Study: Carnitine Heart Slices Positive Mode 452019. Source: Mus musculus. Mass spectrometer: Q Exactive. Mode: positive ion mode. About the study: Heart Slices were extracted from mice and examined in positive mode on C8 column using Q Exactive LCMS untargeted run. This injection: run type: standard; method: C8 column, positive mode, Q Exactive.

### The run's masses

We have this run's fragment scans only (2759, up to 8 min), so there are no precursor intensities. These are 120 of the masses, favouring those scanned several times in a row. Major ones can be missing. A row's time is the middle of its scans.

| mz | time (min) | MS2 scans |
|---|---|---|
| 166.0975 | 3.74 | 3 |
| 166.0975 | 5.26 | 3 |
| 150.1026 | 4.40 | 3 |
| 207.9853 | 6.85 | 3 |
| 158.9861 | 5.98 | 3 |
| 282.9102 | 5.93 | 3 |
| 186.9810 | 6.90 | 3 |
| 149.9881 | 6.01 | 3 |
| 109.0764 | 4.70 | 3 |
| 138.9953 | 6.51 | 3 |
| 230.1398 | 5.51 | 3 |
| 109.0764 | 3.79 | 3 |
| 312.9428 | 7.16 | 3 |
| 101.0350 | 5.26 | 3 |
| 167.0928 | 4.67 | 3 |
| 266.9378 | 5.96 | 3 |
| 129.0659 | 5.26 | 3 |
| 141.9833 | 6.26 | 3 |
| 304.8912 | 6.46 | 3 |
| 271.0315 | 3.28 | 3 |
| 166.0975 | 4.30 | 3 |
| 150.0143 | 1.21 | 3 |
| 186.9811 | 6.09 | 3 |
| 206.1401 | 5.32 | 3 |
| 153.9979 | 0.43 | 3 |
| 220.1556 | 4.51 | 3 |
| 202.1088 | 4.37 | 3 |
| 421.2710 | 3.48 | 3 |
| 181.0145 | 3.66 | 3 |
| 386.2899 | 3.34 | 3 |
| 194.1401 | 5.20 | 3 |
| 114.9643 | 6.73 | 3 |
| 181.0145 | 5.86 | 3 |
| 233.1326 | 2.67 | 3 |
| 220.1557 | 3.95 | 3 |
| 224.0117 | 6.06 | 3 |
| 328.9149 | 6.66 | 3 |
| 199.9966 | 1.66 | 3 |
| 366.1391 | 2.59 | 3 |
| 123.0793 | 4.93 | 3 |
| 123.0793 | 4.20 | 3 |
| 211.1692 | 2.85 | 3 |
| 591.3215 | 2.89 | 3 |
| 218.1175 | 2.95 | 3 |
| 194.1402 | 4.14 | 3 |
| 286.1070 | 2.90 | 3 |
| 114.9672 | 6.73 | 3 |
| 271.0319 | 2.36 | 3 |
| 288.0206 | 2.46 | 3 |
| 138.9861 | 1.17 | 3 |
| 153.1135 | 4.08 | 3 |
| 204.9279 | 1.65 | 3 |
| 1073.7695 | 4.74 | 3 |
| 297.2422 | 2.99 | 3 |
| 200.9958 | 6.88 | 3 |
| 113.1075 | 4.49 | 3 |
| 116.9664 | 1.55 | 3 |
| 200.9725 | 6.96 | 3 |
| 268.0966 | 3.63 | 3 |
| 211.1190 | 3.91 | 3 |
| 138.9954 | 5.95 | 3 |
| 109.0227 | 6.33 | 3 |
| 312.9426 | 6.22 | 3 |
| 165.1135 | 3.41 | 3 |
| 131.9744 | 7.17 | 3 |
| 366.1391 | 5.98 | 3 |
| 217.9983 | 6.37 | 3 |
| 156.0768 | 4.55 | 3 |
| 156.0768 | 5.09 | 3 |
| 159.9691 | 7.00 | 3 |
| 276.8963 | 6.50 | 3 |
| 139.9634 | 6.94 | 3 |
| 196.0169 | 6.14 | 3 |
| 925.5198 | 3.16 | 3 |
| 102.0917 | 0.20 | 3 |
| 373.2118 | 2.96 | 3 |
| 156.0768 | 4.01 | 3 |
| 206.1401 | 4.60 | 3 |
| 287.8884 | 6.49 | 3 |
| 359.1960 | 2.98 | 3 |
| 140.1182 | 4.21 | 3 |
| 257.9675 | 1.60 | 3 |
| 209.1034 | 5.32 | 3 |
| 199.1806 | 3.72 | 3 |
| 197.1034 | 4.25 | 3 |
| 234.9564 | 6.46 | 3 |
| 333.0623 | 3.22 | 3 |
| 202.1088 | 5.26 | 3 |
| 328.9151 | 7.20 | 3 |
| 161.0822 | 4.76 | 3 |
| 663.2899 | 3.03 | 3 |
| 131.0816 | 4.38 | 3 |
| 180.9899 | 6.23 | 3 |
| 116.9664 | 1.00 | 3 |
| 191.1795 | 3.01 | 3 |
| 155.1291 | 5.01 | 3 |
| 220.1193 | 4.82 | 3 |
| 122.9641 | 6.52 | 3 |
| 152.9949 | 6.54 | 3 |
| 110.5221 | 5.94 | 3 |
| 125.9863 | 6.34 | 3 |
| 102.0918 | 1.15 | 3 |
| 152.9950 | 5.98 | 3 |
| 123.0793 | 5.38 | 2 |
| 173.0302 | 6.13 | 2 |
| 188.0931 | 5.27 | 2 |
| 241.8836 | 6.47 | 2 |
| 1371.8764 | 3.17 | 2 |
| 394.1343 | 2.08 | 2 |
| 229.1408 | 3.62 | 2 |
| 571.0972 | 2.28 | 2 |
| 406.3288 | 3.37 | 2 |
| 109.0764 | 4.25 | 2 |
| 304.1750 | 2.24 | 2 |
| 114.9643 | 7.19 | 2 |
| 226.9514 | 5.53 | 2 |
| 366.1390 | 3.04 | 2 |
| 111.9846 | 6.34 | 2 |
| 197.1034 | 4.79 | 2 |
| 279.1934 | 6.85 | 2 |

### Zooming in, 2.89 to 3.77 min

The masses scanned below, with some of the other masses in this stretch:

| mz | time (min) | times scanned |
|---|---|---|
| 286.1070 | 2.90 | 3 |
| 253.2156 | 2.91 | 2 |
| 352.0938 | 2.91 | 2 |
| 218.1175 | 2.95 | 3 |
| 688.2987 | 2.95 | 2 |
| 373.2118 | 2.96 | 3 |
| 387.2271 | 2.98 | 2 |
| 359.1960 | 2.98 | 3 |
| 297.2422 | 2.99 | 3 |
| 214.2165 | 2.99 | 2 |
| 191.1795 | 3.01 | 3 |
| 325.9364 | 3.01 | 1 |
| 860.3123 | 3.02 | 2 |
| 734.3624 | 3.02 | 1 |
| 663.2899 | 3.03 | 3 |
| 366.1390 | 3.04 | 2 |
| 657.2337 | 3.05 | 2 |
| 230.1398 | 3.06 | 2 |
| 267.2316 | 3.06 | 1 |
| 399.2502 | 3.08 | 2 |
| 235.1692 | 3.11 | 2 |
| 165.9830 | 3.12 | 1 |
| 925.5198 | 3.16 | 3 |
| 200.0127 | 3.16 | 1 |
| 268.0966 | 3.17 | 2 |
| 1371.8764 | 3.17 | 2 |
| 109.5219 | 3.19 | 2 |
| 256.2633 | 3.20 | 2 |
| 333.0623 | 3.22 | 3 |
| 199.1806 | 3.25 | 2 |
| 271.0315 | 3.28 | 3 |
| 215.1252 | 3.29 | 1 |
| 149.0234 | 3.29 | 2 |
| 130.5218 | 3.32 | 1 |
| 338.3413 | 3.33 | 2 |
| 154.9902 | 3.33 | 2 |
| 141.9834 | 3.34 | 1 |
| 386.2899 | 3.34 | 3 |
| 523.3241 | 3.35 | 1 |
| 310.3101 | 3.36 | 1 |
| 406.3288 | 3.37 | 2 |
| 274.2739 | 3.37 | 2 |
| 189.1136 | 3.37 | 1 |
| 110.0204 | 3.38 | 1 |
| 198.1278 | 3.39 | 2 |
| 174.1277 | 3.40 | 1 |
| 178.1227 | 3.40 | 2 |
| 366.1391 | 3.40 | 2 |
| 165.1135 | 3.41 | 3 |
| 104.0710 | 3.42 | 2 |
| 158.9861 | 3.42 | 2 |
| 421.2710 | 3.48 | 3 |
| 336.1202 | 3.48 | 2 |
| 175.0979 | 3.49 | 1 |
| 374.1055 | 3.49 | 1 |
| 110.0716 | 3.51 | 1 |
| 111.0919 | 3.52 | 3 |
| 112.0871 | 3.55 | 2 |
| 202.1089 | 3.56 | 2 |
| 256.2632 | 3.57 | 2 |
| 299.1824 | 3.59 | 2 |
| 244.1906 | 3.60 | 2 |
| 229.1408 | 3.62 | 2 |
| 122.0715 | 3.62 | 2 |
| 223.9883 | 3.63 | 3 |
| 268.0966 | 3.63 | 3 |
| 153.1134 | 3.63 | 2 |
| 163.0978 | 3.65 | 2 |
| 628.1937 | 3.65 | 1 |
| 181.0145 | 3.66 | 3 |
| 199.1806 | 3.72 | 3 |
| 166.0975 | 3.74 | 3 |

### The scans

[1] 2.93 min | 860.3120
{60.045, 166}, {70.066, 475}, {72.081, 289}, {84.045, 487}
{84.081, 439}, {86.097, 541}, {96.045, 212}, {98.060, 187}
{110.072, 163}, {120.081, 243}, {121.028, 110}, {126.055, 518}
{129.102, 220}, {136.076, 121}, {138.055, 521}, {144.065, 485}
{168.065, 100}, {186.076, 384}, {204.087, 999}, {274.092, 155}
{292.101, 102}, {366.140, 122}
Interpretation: Tentatively CC(=O)NC1C(OCC2OC(O)C(NC(C)=O)C(OC3OC(COC4(C(=O)O)CC(O)C(NC(C)=O)C(C(O)C(O)CO)O4)C(O)C(O)C3O)C2O)OC(CO)C(O)C1O or a related isomer (C33H55N3O24, [M+H-H2O]+). Confidence 0.51.
Assigned peaks:
  60.045: C2H6NO+
  70.066: C4H8N+
  72.081: C4H10N+
  84.045: C4H6NO+
  84.081: C5H10N+
  86.097: C5H12N+
  96.045: C5H6NO+
  98.060: C5H8NO+
  110.072: C5H8N3+
  120.081: C8H10N+
  121.028: C7H5O2+
  126.055: C6H8NO2+
  129.102: C6H13N2O+
  136.076: C8H10NO+
  138.055: C7H8NO2+
  144.065: C6H10NO3+
  168.065: C8H10NO3+
  186.076: C8H12NO4+
  204.087: C8H14NO5+
  274.092: C11H16NO7+
  366.140: C14H24NO10+

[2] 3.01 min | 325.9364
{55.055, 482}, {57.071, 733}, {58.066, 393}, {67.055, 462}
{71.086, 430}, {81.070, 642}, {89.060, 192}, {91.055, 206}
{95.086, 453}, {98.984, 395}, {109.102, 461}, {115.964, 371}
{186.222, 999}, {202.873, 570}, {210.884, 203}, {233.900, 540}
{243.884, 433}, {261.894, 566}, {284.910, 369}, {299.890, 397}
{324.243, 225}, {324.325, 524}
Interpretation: By mass alone: 109.102 C8H13+, 95.086 C7H11+, 91.055 C7H7+, 89.060 C4H9O2+, 81.070 C6H9+. Formula: undetermined. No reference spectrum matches.

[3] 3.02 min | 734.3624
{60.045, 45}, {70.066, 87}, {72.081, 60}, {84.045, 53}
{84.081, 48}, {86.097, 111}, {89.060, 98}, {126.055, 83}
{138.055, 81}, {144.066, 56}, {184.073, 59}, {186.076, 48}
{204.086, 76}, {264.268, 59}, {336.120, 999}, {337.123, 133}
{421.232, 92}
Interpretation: By mass alone: 144.066 C6H10NO3+, 138.055 C7H8NO2+, 126.055 C6H8NO2+, 89.060 C4H9O2+, 86.097 C5H12N+, 84.045 C4H6NO+. Formula: undetermined. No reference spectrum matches.

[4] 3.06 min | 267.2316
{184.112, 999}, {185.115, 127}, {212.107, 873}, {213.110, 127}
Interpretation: Best ion formula, uncertain: C17H31O2+. Some main peaks are unassigned, so the spectrum may be mixed.

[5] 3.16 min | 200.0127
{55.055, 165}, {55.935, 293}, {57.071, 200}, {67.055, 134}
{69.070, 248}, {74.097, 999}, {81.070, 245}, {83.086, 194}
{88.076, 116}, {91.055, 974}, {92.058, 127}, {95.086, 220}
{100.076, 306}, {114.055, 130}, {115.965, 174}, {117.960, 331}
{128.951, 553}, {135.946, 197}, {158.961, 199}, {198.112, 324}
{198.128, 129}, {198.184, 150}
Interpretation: By mass alone: 91.055 C7H7+. Formula: undetermined. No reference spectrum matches.

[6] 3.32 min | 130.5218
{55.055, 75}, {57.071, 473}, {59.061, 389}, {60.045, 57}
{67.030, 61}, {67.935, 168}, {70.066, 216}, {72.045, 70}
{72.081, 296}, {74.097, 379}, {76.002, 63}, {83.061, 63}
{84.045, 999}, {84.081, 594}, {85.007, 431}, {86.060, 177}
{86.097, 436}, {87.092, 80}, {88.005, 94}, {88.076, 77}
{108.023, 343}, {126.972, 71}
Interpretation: Formula: undetermined. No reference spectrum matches.

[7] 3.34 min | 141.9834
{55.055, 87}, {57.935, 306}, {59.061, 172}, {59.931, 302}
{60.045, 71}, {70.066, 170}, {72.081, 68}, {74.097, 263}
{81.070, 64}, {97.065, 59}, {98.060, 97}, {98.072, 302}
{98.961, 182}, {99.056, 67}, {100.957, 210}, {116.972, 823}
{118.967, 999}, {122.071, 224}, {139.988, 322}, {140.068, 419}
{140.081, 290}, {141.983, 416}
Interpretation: Formula: undetermined. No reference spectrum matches.

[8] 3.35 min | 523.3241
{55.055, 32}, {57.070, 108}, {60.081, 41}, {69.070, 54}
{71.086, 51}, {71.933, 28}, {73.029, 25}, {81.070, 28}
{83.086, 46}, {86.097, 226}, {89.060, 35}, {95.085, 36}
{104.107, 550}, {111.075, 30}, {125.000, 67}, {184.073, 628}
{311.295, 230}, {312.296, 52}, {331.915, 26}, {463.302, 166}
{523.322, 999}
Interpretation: By mass alone: 104.107 C5H14NO+, 95.085 C7H11+, 89.060 C4H9O2+, 86.097 C5H12N+, 83.086 C6H11+, 71.086 C5H11+. Formula: undetermined. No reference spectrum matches.

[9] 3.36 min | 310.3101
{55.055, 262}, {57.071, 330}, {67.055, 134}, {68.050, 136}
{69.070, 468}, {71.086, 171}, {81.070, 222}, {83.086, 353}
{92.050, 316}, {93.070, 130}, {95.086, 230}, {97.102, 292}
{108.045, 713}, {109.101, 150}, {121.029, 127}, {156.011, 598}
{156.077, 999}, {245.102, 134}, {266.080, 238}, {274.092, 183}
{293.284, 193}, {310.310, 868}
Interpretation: The ion is C20H40NO+. A better scan would help confirm this. Confidence 0.95.
Assigned peaks:
  55.055: C4H7+
  57.071: C4H9+
  67.055: C5H7+
  69.070: C5H9+
  71.086: C5H11+
  81.070: C6H9+
  83.086: C6H11+
  93.070: C7H9+
  95.086: C7H11+
  97.102: C7H13+
  109.101: C8H13+
  293.284: C20H37O+ (loss of NH3)
  310.310: C20H40NO+ (precursor)

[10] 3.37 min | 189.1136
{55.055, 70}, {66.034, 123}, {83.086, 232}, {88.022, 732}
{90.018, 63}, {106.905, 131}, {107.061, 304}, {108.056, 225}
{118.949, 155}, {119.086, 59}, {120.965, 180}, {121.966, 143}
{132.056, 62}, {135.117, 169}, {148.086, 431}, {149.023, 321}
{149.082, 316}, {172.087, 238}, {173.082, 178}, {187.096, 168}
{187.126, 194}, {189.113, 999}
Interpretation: Best ion formula, uncertain: C10H13N4+. This ion alone may not settle the call.

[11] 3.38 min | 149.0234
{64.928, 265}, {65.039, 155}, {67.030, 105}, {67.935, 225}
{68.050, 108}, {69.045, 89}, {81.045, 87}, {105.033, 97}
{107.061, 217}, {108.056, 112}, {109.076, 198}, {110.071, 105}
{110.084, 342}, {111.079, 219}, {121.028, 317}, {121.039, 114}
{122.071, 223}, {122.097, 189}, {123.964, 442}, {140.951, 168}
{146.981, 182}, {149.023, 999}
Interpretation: The ion is C8H5O3+. A better scan would help confirm this.

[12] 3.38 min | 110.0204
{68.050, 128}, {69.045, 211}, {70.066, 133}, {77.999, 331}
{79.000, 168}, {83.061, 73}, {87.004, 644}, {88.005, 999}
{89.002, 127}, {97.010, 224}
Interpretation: Likely inorganic or metal-containing ion. A better scan would help confirm this. Confidence 0.89.

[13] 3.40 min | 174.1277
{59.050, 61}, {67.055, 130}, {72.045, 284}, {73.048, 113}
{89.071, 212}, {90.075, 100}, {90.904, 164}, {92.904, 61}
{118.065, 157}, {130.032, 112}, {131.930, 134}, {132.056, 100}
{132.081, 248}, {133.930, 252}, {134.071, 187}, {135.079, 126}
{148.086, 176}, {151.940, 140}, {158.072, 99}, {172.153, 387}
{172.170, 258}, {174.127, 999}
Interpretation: Best ion formula, uncertain: C12H16N+.

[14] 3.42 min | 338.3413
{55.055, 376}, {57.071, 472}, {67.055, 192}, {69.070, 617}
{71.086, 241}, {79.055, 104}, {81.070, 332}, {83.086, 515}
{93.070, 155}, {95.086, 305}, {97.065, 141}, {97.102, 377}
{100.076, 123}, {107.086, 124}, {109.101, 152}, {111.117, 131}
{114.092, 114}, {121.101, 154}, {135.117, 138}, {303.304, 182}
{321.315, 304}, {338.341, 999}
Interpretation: Tentatively the lipid FA 22:1 amide (C22H43NO, [M+H]+). Confidence 0.58.
Assigned peaks:
  55.055: C4H7+
  57.071: C4H9+
  67.055: C5H7+
  69.070: C5H9+
  71.086: C5H11+
  79.055: C6H7+
  81.070: C6H9+
  83.086: C6H11+
  93.070: C7H9+
  95.086: C7H11+
  97.065: C6H9O+
  97.102: C7H13+
  100.076: C5H10NO+
  107.086: C8H11+
  109.101: C8H13+
  111.117: C8H15+
  114.092: C6H12NO+
  121.101: C9H13+
  135.117: C10H15+
  303.304: C22H39+ (loss of H2O + NH3)
  321.315: C22H41O+ (loss of NH3)
  338.341: C22H44NO+ (precursor)

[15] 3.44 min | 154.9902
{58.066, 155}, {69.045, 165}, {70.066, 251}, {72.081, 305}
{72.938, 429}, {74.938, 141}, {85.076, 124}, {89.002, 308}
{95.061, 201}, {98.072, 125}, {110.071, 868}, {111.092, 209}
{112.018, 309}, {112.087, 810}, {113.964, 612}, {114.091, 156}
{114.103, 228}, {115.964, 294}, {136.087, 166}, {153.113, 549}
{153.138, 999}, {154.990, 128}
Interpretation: Formula: undetermined. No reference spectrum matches.

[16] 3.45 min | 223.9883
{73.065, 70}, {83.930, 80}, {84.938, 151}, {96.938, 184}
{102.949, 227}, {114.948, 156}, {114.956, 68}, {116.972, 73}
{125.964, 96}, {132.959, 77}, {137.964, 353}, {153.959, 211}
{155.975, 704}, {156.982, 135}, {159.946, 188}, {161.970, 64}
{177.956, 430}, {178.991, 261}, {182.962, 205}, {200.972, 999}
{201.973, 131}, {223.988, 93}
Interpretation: Likely inorganic or metal-containing ion. Confidence 0.80.

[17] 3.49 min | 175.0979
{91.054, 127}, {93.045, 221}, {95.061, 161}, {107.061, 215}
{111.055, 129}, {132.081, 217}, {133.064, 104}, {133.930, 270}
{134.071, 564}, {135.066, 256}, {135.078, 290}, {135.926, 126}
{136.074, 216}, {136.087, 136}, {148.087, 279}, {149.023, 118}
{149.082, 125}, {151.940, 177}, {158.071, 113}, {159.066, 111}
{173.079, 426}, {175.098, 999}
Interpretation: The ion is C9H11N4+. A better scan would help confirm this. Confidence 0.96.
Assigned peaks:
  91.054: C7H7+ (loss of C2H4N4)
  93.045: C5H5N2+ (loss of C4H6N2)
  95.061: C5H7N2+ (loss of C4H4N2)
  107.061: C6H7N2+ (loss of C3H4N2)
  133.064: C7H7N3+•
  134.071: C7H8N3+ (loss of C2H3N)
  135.066: C6H7N4+ (loss of C3H4)
  135.078: C7H9N3+•
  136.074: C6H8N4+•
  136.087: C7H10N3+ (loss of C2HN)
  148.087: C8H10N3+ (loss of HCN)
  149.082: C7H9N4+ (loss of C2H2)
  158.071: C9H8N3+ (loss of NH3)
  159.066: C8H7N4+ (loss of CH4)
  175.098: C9H11N4+ (precursor)

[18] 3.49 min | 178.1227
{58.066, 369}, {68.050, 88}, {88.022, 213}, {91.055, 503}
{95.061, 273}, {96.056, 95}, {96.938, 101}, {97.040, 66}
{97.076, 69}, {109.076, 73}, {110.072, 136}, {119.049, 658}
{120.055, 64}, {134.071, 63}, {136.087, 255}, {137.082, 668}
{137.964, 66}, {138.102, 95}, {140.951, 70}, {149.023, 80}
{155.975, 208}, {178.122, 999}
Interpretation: The ion is C11H16NO+.

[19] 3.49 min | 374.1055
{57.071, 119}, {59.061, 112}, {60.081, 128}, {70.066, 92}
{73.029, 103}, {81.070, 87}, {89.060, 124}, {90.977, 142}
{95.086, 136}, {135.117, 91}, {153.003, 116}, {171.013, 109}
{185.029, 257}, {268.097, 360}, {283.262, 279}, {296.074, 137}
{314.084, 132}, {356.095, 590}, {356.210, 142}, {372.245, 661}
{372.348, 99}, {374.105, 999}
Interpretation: Likely formula C13H21NO10 ([M+Na]+, ion C13H21NNaO10+). This ion alone may not settle the call. Confidence 0.78.
Assigned peaks:
  57.071: C4H9+
  60.081: C3H10N+
  70.066: C4H8N+
  73.029: C3H5O2+
  81.070: C6H9+
  89.060: C4H9O2+
  95.086: C7H11+
  135.117: C10H15+
  185.029: C4H9O8+ (loss of C9H12NNaO2)
  296.074: C11H15NNaO7+ (loss of C2H6O3)
  314.084: C11H17NNaO8+ (loss of C2H4O2)
  356.095: C13H19NNaO9+ (loss of H2O)
  374.105: C13H21NNaO10+ (precursor)

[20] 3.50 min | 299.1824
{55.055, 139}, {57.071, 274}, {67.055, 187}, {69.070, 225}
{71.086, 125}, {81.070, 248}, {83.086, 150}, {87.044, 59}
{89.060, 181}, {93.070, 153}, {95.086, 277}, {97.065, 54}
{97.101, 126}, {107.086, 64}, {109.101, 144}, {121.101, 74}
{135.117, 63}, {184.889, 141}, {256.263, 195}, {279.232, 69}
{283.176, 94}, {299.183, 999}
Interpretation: By mass alone: 135.117 C10H15+, 121.101 C9H13+, 109.101 C8H13+, 107.086 C8H11+, 97.101 C7H13+, 97.065 C6H9O+, 95.086 C7H11+, 93.070 C7H9+, 89.060 C4H9O2+, 87.044 C4H7O2+, 83.086 C6H11+, 81.070 C6H9+, 69.070 C5H9+. Formula: undetermined. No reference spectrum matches.

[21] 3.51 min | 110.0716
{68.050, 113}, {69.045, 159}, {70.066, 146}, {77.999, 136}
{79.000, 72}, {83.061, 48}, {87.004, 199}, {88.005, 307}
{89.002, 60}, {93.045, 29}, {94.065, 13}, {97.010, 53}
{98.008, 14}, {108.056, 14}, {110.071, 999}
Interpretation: The ion is C5H8N3+. A better scan would help confirm this.

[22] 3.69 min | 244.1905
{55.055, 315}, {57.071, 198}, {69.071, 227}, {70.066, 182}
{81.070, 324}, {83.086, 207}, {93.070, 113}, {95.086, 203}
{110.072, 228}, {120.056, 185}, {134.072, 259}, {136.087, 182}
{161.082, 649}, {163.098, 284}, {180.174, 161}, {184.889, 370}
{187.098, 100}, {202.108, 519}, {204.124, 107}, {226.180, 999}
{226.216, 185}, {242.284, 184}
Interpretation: The ion is C13H26NO3+. Confidence 0.99.
Assigned peaks:
  55.055: C4H7+ (loss of C9H19NO3)
  57.071: C4H9+ (loss of C9H17NO3)
  69.071: C5H9+ (loss of C8H17NO3)
  70.066: C4H8N+ (loss of C9H18O3)
  81.070: C6H9+ (loss of C7H17NO3)
  83.086: C6H11+ (loss of C7H15NO3)
  93.070: C7H9+
  95.086: C7H11+ (loss of C6H15NO3)
  134.072: C9H10O+•
  226.180: C13H24NO2+ (loss of H2O)

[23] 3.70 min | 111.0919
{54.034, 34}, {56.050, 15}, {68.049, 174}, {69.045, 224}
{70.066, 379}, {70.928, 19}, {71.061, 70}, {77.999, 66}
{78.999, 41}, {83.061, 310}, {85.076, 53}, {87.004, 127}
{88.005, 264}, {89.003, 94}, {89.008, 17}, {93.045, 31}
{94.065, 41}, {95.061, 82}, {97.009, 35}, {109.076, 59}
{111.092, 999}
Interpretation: The ion is C6H11N2+. Confidence 1.00.
Assigned peaks:
  54.034: C3H4N+ (loss of C3H7N)
  56.050: C3H6N+ (loss of C3H5N)
  68.049: C4H6N+ (loss of C2H5N)
  69.045: C3H5N2+ (loss of C3H6)
  70.066: C4H8N+ (loss of C2H3N)
  71.061: C3H7N2+ (loss of C3H4)
  83.061: C4H7N2+ (loss of C2H4)
  85.076: C4H9N2+ (loss of C2H2)
  94.065: C6H8N+ (loss of NH3)
  95.061: C5H7N2+ (loss of CH4)
  111.092: C6H11N2+ (precursor)

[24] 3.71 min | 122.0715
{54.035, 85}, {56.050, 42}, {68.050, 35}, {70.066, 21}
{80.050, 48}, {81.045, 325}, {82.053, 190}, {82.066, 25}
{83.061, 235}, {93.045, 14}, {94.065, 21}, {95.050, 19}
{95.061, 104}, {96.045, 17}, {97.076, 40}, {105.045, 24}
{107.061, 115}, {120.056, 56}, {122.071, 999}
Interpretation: The ion is C6H8N3+. Confidence 0.99.
Assigned peaks:
  54.035: C3H4N+ (loss of C3H4N2)
  56.050: C3H6N+ (loss of C3H2N2)
  68.050: C4H6N+ (loss of C2H2N2)
  80.050: C5H6N+ (loss of CH2N2)
  81.045: C4H5N2+ (loss of C2H3N)
  82.066: C5H8N+ (loss of CN2)
  83.061: C4H7N2+ (loss of C2HN)
  93.045: C5H5N2+ (loss of CH3N)
  95.061: C5H7N2+ (loss of HCN)
  105.045: C6H5N2+ (loss of NH3)
  122.071: C6H8N3+ (precursor)

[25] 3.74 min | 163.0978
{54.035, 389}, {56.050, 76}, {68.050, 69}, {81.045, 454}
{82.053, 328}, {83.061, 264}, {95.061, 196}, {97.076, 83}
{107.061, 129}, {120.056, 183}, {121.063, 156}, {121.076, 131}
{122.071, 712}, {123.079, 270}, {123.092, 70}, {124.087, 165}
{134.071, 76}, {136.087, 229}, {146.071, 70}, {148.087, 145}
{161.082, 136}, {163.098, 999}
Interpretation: The ion is C8H11N4+. Confidence 1.00.
Assigned peaks:
  54.035: C3H4N+ (loss of C5H7N3)
  56.050: C3H6N+ (loss of C5H5N3)
  68.050: C4H6N+ (loss of C4H5N3)
  81.045: C4H5N2+ (loss of C4H6N2)
  83.061: C4H7N2+ (loss of C4H4N2)
  95.061: C5H7N2+ (loss of C3H4N2)
  97.076: C5H9N2+ (loss of C3H2N2)
  107.061: C6H7N2+ (loss of C2H4N2)
  120.056: C6H6N3+ (loss of C2H5N)
  121.063: C6H7N3+•
  121.076: C7H9N2+ (loss of CH2N2)
  122.071: C6H8N3+ (loss of C2H3N)
  123.079: C6H9N3+•
  123.092: C7H11N2+ (loss of CN2)
  124.087: C6H10N3+ (loss of C2HN)
  134.071: C7H8N3+ (loss of CH3N)
  136.087: C7H10N3+ (loss of HCN)
  146.071: C8H8N3+ (loss of NH3)
  163.098: C8H11N4+ (precursor)

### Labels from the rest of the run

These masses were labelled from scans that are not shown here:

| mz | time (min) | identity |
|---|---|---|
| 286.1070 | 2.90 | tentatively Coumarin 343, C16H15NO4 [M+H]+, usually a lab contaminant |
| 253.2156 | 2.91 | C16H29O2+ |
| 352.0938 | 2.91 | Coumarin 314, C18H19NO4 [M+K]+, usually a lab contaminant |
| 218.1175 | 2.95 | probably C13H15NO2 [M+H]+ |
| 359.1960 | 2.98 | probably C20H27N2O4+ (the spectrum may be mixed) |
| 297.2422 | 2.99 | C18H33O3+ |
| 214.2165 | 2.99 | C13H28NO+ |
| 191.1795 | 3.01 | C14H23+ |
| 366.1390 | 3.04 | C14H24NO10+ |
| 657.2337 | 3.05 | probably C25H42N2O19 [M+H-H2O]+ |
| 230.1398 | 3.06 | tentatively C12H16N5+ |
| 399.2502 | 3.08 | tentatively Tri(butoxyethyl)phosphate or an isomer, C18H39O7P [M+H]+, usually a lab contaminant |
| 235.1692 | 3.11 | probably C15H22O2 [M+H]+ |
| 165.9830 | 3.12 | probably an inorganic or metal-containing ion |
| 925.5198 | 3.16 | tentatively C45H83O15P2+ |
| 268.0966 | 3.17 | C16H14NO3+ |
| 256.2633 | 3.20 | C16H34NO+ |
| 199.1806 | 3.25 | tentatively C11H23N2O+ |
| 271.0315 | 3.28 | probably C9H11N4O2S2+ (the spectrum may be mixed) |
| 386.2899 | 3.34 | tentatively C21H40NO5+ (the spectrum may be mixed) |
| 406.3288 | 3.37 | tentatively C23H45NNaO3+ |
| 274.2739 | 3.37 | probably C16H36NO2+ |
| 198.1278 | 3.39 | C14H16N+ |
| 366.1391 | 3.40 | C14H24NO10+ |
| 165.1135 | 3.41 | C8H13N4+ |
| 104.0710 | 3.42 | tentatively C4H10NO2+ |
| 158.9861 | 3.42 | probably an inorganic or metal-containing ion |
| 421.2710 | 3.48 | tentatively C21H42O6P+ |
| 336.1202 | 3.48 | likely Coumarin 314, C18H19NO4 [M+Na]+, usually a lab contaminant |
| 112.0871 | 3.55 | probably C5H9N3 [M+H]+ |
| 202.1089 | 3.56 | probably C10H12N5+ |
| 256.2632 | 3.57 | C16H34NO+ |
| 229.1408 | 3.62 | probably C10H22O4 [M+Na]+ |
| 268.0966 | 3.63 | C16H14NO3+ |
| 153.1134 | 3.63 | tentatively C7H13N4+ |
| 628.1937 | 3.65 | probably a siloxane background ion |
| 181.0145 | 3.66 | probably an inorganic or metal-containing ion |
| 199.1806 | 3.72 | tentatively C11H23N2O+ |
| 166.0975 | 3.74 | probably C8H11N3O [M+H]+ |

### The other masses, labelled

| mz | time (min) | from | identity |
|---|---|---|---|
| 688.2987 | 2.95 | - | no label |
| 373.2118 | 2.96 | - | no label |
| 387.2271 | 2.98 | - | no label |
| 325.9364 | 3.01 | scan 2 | no label |
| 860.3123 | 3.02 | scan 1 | tentatively CC(=O)NC1C(OCC2OC(O)C(NC(C)=O)C(OC3OC(COC4(C(=O)O)CC(O)C(NC(C)=O)C(C(O)C(O)CO)O4)C(O)C(O)C3O)C2O)OC(CO)C(O)C1O or an isomer, C33H55N3O24 [M+H-H2O]+ |
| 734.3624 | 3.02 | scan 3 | no label |
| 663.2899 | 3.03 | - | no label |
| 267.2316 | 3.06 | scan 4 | tentatively C17H31O2+ (the spectrum may be mixed) |
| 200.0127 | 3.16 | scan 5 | no label |
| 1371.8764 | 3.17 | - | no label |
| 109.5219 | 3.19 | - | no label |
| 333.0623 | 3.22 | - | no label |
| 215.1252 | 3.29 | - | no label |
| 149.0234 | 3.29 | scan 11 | probably C8H5O3+ |
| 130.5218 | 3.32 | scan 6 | no label |
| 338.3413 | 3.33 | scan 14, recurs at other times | tentatively FA 22:1 amide, C22H43NO [M+H]+, usually a lab contaminant (perhaps background, or a peak's tail) |
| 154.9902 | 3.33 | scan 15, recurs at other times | no label (perhaps background, or a peak's tail) |
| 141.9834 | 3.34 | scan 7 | no label |
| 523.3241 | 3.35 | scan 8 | no label |
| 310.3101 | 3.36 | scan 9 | probably C20H40NO+ |
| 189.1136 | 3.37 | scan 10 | tentatively C10H13N4+ |
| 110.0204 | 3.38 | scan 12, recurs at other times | probably an inorganic or metal-containing ion (perhaps background, or a peak's tail) |
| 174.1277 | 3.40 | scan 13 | tentatively C12H16N+ |
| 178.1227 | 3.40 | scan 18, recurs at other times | probably C11H16NO+ (perhaps background, or a peak's tail) |
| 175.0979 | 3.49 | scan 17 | probably C9H11N4+ |
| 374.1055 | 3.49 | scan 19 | probably C13H21NO10 [M+Na]+ |
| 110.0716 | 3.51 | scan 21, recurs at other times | probably C5H8N3+ (perhaps background, or a peak's tail) |
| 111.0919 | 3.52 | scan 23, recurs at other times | C6H11N2+ (perhaps background, or a peak's tail) |
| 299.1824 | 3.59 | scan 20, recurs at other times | no label (perhaps background, or a peak's tail) |
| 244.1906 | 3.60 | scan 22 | C13H26NO3+ |
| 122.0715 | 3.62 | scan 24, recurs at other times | C6H8N3+ (perhaps background, or a peak's tail) |
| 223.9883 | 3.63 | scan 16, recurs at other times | probably an inorganic or metal-containing ion (perhaps background, or a peak's tail) |
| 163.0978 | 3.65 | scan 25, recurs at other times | C8H11N4+ (perhaps background, or a peak's tail) |